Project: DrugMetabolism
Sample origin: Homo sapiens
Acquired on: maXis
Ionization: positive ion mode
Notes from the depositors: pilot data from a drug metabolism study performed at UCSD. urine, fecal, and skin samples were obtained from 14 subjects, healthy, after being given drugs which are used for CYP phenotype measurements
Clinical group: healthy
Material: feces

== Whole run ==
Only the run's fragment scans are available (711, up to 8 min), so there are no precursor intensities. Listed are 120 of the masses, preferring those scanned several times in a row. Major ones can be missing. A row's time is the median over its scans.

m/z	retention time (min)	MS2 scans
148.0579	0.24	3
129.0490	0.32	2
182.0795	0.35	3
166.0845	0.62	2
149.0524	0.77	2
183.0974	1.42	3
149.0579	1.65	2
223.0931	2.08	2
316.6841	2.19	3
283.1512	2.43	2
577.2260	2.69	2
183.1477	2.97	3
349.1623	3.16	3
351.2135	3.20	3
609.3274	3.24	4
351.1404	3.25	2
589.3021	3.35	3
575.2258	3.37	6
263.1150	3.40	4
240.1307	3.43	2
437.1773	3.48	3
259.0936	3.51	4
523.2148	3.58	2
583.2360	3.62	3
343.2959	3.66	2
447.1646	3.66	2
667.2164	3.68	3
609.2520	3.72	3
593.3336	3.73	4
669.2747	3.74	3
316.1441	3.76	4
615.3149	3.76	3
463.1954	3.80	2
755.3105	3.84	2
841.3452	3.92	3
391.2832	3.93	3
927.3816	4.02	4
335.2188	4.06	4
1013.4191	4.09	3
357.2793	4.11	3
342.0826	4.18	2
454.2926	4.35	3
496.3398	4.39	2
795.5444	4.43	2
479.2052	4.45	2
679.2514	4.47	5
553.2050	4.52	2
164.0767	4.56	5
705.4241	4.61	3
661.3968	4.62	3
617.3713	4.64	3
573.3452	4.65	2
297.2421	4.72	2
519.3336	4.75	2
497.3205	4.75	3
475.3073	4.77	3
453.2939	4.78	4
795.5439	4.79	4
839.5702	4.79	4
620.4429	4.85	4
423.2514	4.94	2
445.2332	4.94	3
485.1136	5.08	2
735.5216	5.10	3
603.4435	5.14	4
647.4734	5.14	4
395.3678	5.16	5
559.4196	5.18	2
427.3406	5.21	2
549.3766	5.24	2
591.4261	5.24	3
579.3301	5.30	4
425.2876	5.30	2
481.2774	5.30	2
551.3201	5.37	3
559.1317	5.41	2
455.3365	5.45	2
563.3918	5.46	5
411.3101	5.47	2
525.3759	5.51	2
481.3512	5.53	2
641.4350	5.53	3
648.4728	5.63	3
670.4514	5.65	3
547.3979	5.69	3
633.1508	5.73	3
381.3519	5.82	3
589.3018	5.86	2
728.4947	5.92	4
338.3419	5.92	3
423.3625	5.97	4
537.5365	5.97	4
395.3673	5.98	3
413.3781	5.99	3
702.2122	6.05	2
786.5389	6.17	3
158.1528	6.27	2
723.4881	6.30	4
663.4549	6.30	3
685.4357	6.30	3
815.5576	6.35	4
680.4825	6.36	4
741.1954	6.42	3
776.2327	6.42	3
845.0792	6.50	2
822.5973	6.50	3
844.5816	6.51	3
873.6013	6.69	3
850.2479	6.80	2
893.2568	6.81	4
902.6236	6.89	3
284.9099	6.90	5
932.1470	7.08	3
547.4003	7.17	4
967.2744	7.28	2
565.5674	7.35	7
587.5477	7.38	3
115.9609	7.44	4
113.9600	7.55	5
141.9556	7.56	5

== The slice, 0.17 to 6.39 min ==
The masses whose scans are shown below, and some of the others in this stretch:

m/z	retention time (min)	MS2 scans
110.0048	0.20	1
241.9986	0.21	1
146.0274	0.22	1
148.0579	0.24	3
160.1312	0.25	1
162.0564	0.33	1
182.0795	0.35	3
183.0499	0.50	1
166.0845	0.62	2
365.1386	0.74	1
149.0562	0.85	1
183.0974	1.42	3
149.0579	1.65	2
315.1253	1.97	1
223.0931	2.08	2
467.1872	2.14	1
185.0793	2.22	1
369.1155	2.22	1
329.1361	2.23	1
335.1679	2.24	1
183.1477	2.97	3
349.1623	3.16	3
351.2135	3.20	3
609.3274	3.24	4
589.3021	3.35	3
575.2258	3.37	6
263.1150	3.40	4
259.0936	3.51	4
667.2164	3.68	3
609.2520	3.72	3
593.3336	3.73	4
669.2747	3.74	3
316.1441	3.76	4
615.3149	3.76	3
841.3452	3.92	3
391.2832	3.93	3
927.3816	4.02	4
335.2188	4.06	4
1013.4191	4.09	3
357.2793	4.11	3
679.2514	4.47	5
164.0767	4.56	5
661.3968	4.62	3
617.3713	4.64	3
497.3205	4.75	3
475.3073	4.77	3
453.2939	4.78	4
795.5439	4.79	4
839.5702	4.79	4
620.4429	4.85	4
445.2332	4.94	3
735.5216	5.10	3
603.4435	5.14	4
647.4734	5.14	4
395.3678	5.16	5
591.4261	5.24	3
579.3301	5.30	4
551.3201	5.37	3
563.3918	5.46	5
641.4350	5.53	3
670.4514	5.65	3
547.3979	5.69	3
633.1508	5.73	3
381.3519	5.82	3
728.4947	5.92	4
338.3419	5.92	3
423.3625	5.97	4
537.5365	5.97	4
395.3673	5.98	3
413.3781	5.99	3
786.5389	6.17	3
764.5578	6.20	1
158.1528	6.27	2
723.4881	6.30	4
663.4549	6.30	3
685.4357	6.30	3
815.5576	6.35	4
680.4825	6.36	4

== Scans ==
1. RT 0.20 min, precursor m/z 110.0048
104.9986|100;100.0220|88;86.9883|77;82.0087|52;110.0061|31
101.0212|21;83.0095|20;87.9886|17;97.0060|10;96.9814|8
Best ion formula, uncertain: C5H4NS+. This ion alone may not settle the call. Much of the strong signal is not assigned to this ion.

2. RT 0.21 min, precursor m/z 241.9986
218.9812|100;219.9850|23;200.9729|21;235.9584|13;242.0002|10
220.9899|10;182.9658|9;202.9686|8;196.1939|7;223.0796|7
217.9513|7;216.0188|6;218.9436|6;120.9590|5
Reads as inorganic or metal-containing ion.

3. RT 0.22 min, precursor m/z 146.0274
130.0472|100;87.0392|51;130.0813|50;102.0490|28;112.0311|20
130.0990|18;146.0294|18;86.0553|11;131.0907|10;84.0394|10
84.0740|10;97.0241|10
Best ion formula, uncertain: C5H8NO2S+. This ion alone may not settle the call.

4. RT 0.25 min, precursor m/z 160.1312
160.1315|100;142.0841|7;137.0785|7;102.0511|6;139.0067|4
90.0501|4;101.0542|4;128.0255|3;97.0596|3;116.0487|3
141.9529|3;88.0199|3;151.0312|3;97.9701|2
Best ion formula, uncertain: C8H18NO2+. A better scan would help confirm this.

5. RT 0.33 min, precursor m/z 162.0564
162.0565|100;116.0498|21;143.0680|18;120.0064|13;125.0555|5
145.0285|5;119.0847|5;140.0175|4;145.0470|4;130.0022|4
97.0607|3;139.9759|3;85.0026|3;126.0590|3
Best ion formula, uncertain: C6H12NO2S+. A better scan would help confirm this.

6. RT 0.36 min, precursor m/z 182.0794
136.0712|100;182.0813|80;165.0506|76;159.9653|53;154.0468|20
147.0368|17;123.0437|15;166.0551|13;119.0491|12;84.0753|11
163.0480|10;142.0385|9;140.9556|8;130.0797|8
Composition C9H12NO3+; not identified further. A better scan would help confirm this.

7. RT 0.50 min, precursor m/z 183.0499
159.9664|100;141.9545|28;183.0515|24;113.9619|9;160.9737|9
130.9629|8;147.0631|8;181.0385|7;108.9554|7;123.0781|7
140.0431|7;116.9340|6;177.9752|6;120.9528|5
Best ion formula, uncertain: C6H7N4O3+. A better scan would help confirm this. Much of the strong signal is not assigned to this ion.

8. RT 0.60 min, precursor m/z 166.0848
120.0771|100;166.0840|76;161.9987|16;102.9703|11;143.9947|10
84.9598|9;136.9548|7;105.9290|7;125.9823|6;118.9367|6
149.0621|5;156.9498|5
Best ion formula, uncertain: C9H12NO2+. A better scan would help confirm this.

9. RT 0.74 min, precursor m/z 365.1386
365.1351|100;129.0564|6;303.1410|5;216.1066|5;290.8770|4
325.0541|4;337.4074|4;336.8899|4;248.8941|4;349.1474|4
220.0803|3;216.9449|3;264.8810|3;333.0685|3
Best ion formula, uncertain: C20H22NaO5+. This ion alone may not settle the call.

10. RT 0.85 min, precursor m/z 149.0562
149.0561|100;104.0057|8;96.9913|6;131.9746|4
Best ion formula, uncertain: C7H10NaO2+. A better scan would help confirm this.

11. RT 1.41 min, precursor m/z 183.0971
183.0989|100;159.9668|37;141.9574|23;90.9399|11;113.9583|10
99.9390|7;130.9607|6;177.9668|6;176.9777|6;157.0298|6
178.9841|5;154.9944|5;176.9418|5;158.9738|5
Reads as inorganic or metal-containing ion.

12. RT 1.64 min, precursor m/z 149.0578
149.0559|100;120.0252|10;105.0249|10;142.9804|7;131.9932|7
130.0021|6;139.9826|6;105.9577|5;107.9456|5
Best ion formula, uncertain: C7H10NaO2+. A better scan would help confirm this.

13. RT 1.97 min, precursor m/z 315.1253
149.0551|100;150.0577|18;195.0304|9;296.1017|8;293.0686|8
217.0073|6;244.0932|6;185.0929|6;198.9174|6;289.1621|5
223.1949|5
Best ion formula, uncertain: C18H19O5+. A better scan would help confirm this. Much of the strong signal is not assigned to this ion.

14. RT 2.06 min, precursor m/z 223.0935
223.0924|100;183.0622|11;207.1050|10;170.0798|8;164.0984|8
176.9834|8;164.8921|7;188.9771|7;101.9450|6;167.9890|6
Best ion formula, uncertain: C10H16NaO4+.

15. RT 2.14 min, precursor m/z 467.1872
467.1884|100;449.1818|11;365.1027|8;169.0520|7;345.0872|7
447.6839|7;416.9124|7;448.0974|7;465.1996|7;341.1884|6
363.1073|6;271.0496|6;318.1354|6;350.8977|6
Best ion formula, uncertain: C21H32NaO10+. This ion alone may not settle the call.

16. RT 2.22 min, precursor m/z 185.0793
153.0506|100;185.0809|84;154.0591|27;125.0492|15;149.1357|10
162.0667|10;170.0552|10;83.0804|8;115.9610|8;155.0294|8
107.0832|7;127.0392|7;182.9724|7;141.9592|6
Composition C9H13O4+; not identified further. A better scan would help confirm this. Much of the strong signal is not assigned to this ion.

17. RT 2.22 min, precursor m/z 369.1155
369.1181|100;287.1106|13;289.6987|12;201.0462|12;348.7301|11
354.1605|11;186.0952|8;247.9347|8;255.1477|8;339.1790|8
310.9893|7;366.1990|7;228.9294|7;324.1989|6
Best ion formula, uncertain: C15H22NaO9+. This ion alone may not settle the call.

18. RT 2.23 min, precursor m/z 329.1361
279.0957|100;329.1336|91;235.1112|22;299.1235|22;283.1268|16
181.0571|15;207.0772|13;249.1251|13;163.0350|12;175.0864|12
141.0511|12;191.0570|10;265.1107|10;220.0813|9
Likely formula C14H20N2O7 ([M+H]+, ion C14H21N2O7+). A better scan would help confirm this.
Candidates for C14H20N2O7 [M+H]+, with the chance of each:
COC1=C(NCC(=O)O)C=C(CO)CC1=NC(C(=O)O)C(C)O (in silico) (0.08)
CC=C(NC1=C(OC)C(=NCC(=O)O)CC(O)(CO)C1)C(=O)O (0.06)
other (0.86)
Peak assignments:
329.1336: C14H21N2O7+ precursor
299.1235: C13H19N2O6+
283.1268: C13H19N2O5+
279.0957: C13H15N2O5+
220.0813: C8H14NO6+
207.0772: C10H11N2O3+
175.0864: C10H11N2O+
163.0350: C4H7N2O5+
141.0511: C2H9N2O5+

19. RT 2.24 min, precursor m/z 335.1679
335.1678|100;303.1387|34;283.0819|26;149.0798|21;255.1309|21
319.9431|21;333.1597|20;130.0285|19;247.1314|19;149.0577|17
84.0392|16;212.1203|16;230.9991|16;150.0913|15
Best ion formula, uncertain: C13H28NaO8+. This ion alone may not settle the call. Much of the strong signal is not assigned to this ion.

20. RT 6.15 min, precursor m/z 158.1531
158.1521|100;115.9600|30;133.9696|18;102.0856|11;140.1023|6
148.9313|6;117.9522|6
Best ion formula, uncertain: C9H20NO+. A better scan would help confirm this.

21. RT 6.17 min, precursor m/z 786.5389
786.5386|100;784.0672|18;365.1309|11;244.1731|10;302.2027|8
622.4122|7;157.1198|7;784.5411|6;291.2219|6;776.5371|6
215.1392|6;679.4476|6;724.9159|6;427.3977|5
Best ion formula, uncertain: C46H77NO7P+. This ion alone may not settle the call.

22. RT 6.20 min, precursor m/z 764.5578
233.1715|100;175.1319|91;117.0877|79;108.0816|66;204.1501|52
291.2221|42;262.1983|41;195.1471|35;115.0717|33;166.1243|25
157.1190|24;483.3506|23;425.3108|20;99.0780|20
A weak lead: HexCer 36:2;O3, C42H79NO9, [M+Na]+. This ion alone may not settle the call.
Peak assignments:
483.3506: C24H51O9+
425.3108: C21H45O8+
262.1983: C13H28NO4+
233.1715: C12H25O4+
175.1319: C9H19O3+
108.0816: C7H10N+

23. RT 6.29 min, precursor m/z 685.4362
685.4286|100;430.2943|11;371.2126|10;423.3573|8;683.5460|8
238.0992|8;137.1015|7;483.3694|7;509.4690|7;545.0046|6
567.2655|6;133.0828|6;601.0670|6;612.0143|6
Composition C42H63NaO4P+; not identified further. This ion alone may not settle the call.

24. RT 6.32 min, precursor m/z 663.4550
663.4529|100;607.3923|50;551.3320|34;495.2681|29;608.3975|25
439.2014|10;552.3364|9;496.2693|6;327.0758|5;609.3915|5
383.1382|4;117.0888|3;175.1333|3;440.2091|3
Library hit: Tris(2,4-di-tert-butylphenyl)phosphate; C42H63O4P; [M+H]+; CC(C)(C)c1ccc(OP(=O)(Oc2ccc(C(C)(C)C)cc2C(C)(C)C)Oc2ccc(C(C)(C)C)cc2C(C)(C)C)c(C(C)(C)C)c1.
Peak assignments:
663.4529: C42H64O4P+ precursor
607.3923: C38H56O4P+
551.3320: C34H48O4P+
495.2681: C30H40O4P+
439.2014: C26H32O4P+
383.1382: C22H24O4P+

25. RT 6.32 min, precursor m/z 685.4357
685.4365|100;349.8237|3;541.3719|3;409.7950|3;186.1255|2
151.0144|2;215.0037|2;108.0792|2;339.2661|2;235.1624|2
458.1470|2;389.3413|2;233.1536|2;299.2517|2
Comes out with scan 24, and together they fit one molecule, C42H63O4P, as [M+H]+ there and [M+Na]+ here. So this ion is probably C42H63NaO4P+.

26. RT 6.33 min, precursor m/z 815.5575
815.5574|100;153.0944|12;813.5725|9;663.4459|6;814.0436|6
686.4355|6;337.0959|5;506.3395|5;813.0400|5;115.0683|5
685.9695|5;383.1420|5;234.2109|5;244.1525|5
Composition C46H81NaO8P+; not identified further. This ion alone may not settle the call.

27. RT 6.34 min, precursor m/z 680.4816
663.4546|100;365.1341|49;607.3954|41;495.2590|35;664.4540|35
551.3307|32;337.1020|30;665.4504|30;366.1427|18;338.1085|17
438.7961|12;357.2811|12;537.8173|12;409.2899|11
Comes out with scan 24, and the two masses fit one molecule, C42H63O4P, as [M+H]+ there and [M+NH4]+ here. That would make the ion C42H67NO4P+.
Peak assignments:
663.4546: C42H64O4P+
551.3307: C34H48O4P+
495.2590: C30H40O4P+

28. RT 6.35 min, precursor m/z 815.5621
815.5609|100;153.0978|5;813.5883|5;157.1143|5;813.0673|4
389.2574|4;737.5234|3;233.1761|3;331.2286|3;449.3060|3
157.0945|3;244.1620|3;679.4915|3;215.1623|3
Best ion formula, uncertain: C46H81NaO8P+. This ion alone may not settle the call.

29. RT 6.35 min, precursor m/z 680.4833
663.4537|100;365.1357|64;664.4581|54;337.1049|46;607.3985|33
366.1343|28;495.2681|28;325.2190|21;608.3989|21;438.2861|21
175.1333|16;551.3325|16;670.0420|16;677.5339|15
Comes out with scan 24, and together they fit one molecule, C42H63O4P, as [M+H]+ there and [M+NH4]+ here. Likely Tris(2,4-di-tert-butylphenyl)phosphate, CC(C)(C)c1ccc(OP(=O)(Oc2ccc(C(C)(C)C)cc2C(C)(C)C)Oc2ccc(C(C)(C)C)cc2C(C)(C)C)c(C(C)(C)C)c1 (C42H63O4P, [M+NH4]+). A better scan would help confirm this.
Candidates for C42H63O4P [M+NH4]+, with the chance of each:
Tris(2,4-di-tert-butylphenyl)phosphate, CC(C)(C)c1ccc(OP(=O)(Oc2ccc(C(C)(C)C)cc2C(C)(C)C)Oc2ccc(C(C)(C)C)cc2C(C)(C)C)c(C(C)(C)C)c1 (0.72)
other (0.28)
Peak assignments:
663.4537: C42H64O4P+
495.2681: C30H40O4P+

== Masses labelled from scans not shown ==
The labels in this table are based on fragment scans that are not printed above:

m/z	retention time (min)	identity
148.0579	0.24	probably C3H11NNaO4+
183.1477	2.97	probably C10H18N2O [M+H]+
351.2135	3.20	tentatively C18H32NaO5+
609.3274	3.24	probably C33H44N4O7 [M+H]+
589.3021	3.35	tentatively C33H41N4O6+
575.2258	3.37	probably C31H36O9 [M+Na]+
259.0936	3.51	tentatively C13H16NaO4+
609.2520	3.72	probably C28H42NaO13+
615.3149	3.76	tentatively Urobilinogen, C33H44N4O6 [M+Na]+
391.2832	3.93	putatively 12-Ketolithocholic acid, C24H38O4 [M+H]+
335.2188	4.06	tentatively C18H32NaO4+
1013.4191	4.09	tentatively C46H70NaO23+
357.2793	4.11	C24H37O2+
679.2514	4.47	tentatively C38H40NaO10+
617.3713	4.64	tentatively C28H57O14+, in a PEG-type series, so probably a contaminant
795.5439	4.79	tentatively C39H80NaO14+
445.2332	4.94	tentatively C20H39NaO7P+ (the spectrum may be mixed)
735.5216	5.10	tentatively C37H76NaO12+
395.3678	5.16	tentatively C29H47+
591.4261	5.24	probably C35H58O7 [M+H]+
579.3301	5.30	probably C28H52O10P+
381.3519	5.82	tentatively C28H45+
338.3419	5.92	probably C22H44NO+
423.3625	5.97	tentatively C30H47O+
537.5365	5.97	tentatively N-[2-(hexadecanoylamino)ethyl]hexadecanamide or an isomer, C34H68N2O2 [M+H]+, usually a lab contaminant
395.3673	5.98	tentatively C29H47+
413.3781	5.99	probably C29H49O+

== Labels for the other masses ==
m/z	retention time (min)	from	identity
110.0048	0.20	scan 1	tentatively C5H4NS+ (the spectrum may be mixed)
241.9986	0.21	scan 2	probably an inorganic or metal-containing ion
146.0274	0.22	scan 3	tentatively C5H8NO2S+
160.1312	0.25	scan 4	tentatively C8H18NO2+
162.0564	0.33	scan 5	tentatively C6H12NO2S+
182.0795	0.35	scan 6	probably C9H12NO3+
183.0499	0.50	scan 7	tentatively C6H7N4O3+ (the spectrum may be mixed)
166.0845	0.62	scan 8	tentatively C9H12NO2+
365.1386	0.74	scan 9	tentatively C20H22NaO5+
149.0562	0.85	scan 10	tentatively C7H10NaO2+
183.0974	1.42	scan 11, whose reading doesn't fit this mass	unknown
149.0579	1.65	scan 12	tentatively C7H10NaO2+
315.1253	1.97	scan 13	tentatively C18H19O5+ (the spectrum may be mixed)
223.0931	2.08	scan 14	tentatively C10H16NaO4+
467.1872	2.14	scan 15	tentatively C21H32NaO10+
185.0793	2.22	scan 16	probably C9H13O4+ (the spectrum may be mixed)
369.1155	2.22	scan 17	tentatively C15H22NaO9+
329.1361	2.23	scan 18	probably C14H20N2O7 [M+H]+
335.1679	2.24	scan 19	tentatively C13H28NaO8+ (the spectrum may be mixed)
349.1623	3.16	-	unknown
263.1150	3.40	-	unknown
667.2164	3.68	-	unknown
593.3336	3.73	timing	probably [M+H]+ of the molecule that gives 615.3149 (tentatively Urobilinogen)
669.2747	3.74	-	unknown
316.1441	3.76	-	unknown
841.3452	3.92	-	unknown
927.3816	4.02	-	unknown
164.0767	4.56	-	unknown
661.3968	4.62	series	probably an ethoxylated polymer, one of a series with steps of C2H4O
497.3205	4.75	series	probably an ethoxylated polymer, one of a series with steps of C2H4O
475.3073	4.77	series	probably an ethoxylated polymer, one of a series with steps of C2H4O
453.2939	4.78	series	probably an ethoxylated polymer, one of a series with steps of C2H4O
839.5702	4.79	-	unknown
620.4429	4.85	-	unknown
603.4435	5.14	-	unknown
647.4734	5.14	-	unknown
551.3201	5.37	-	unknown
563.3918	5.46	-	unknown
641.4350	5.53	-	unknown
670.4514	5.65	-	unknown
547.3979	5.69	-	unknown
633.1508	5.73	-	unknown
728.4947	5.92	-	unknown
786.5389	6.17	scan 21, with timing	tentatively C46H77NO7P+, though it may just be [M+2Na-H]+ of the molecule that gives 764.5578 (tentatively HexCer 36:2;O3)
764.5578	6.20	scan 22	tentatively HexCer 36:2;O3, C42H79NO9 [M+Na]+
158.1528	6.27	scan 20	tentatively C9H20NO+
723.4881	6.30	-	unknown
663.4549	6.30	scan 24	putatively Tris(2,4-di-tert-butylphenyl)phosphate, C42H63O4P [M+H]+, usually a lab contaminant
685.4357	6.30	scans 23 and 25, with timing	probably [M+Na]+ of the molecule that gives 663.4549 (putatively Tris(2,4-di-tert-butylphenyl)phosphate), usually a lab contaminant
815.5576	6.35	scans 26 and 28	probably C46H81NaO8P+
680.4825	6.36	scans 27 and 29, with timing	probably [M+NH4]+ of the molecule that gives 663.4549 (putatively Tris(2,4-di-tert-butylphenyl)phosphate), usually a lab contaminant

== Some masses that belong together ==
- At 3.76 min, 2 masses probably come from one molecule, tentatively Urobilinogen (C33H44N4O6): 615.3149 [M+Na]+ and 593.3336 [M+H]+.
- At 6.30 min, 3 masses probably come from one molecule, putatively Tris(2,4-di-tert-butylphenyl)phosphate (C42H63O4P), usually a lab contaminant: 663.4549 [M+H]+, 685.4357 [M+Na]+ and 680.4825 [M+NH4]+.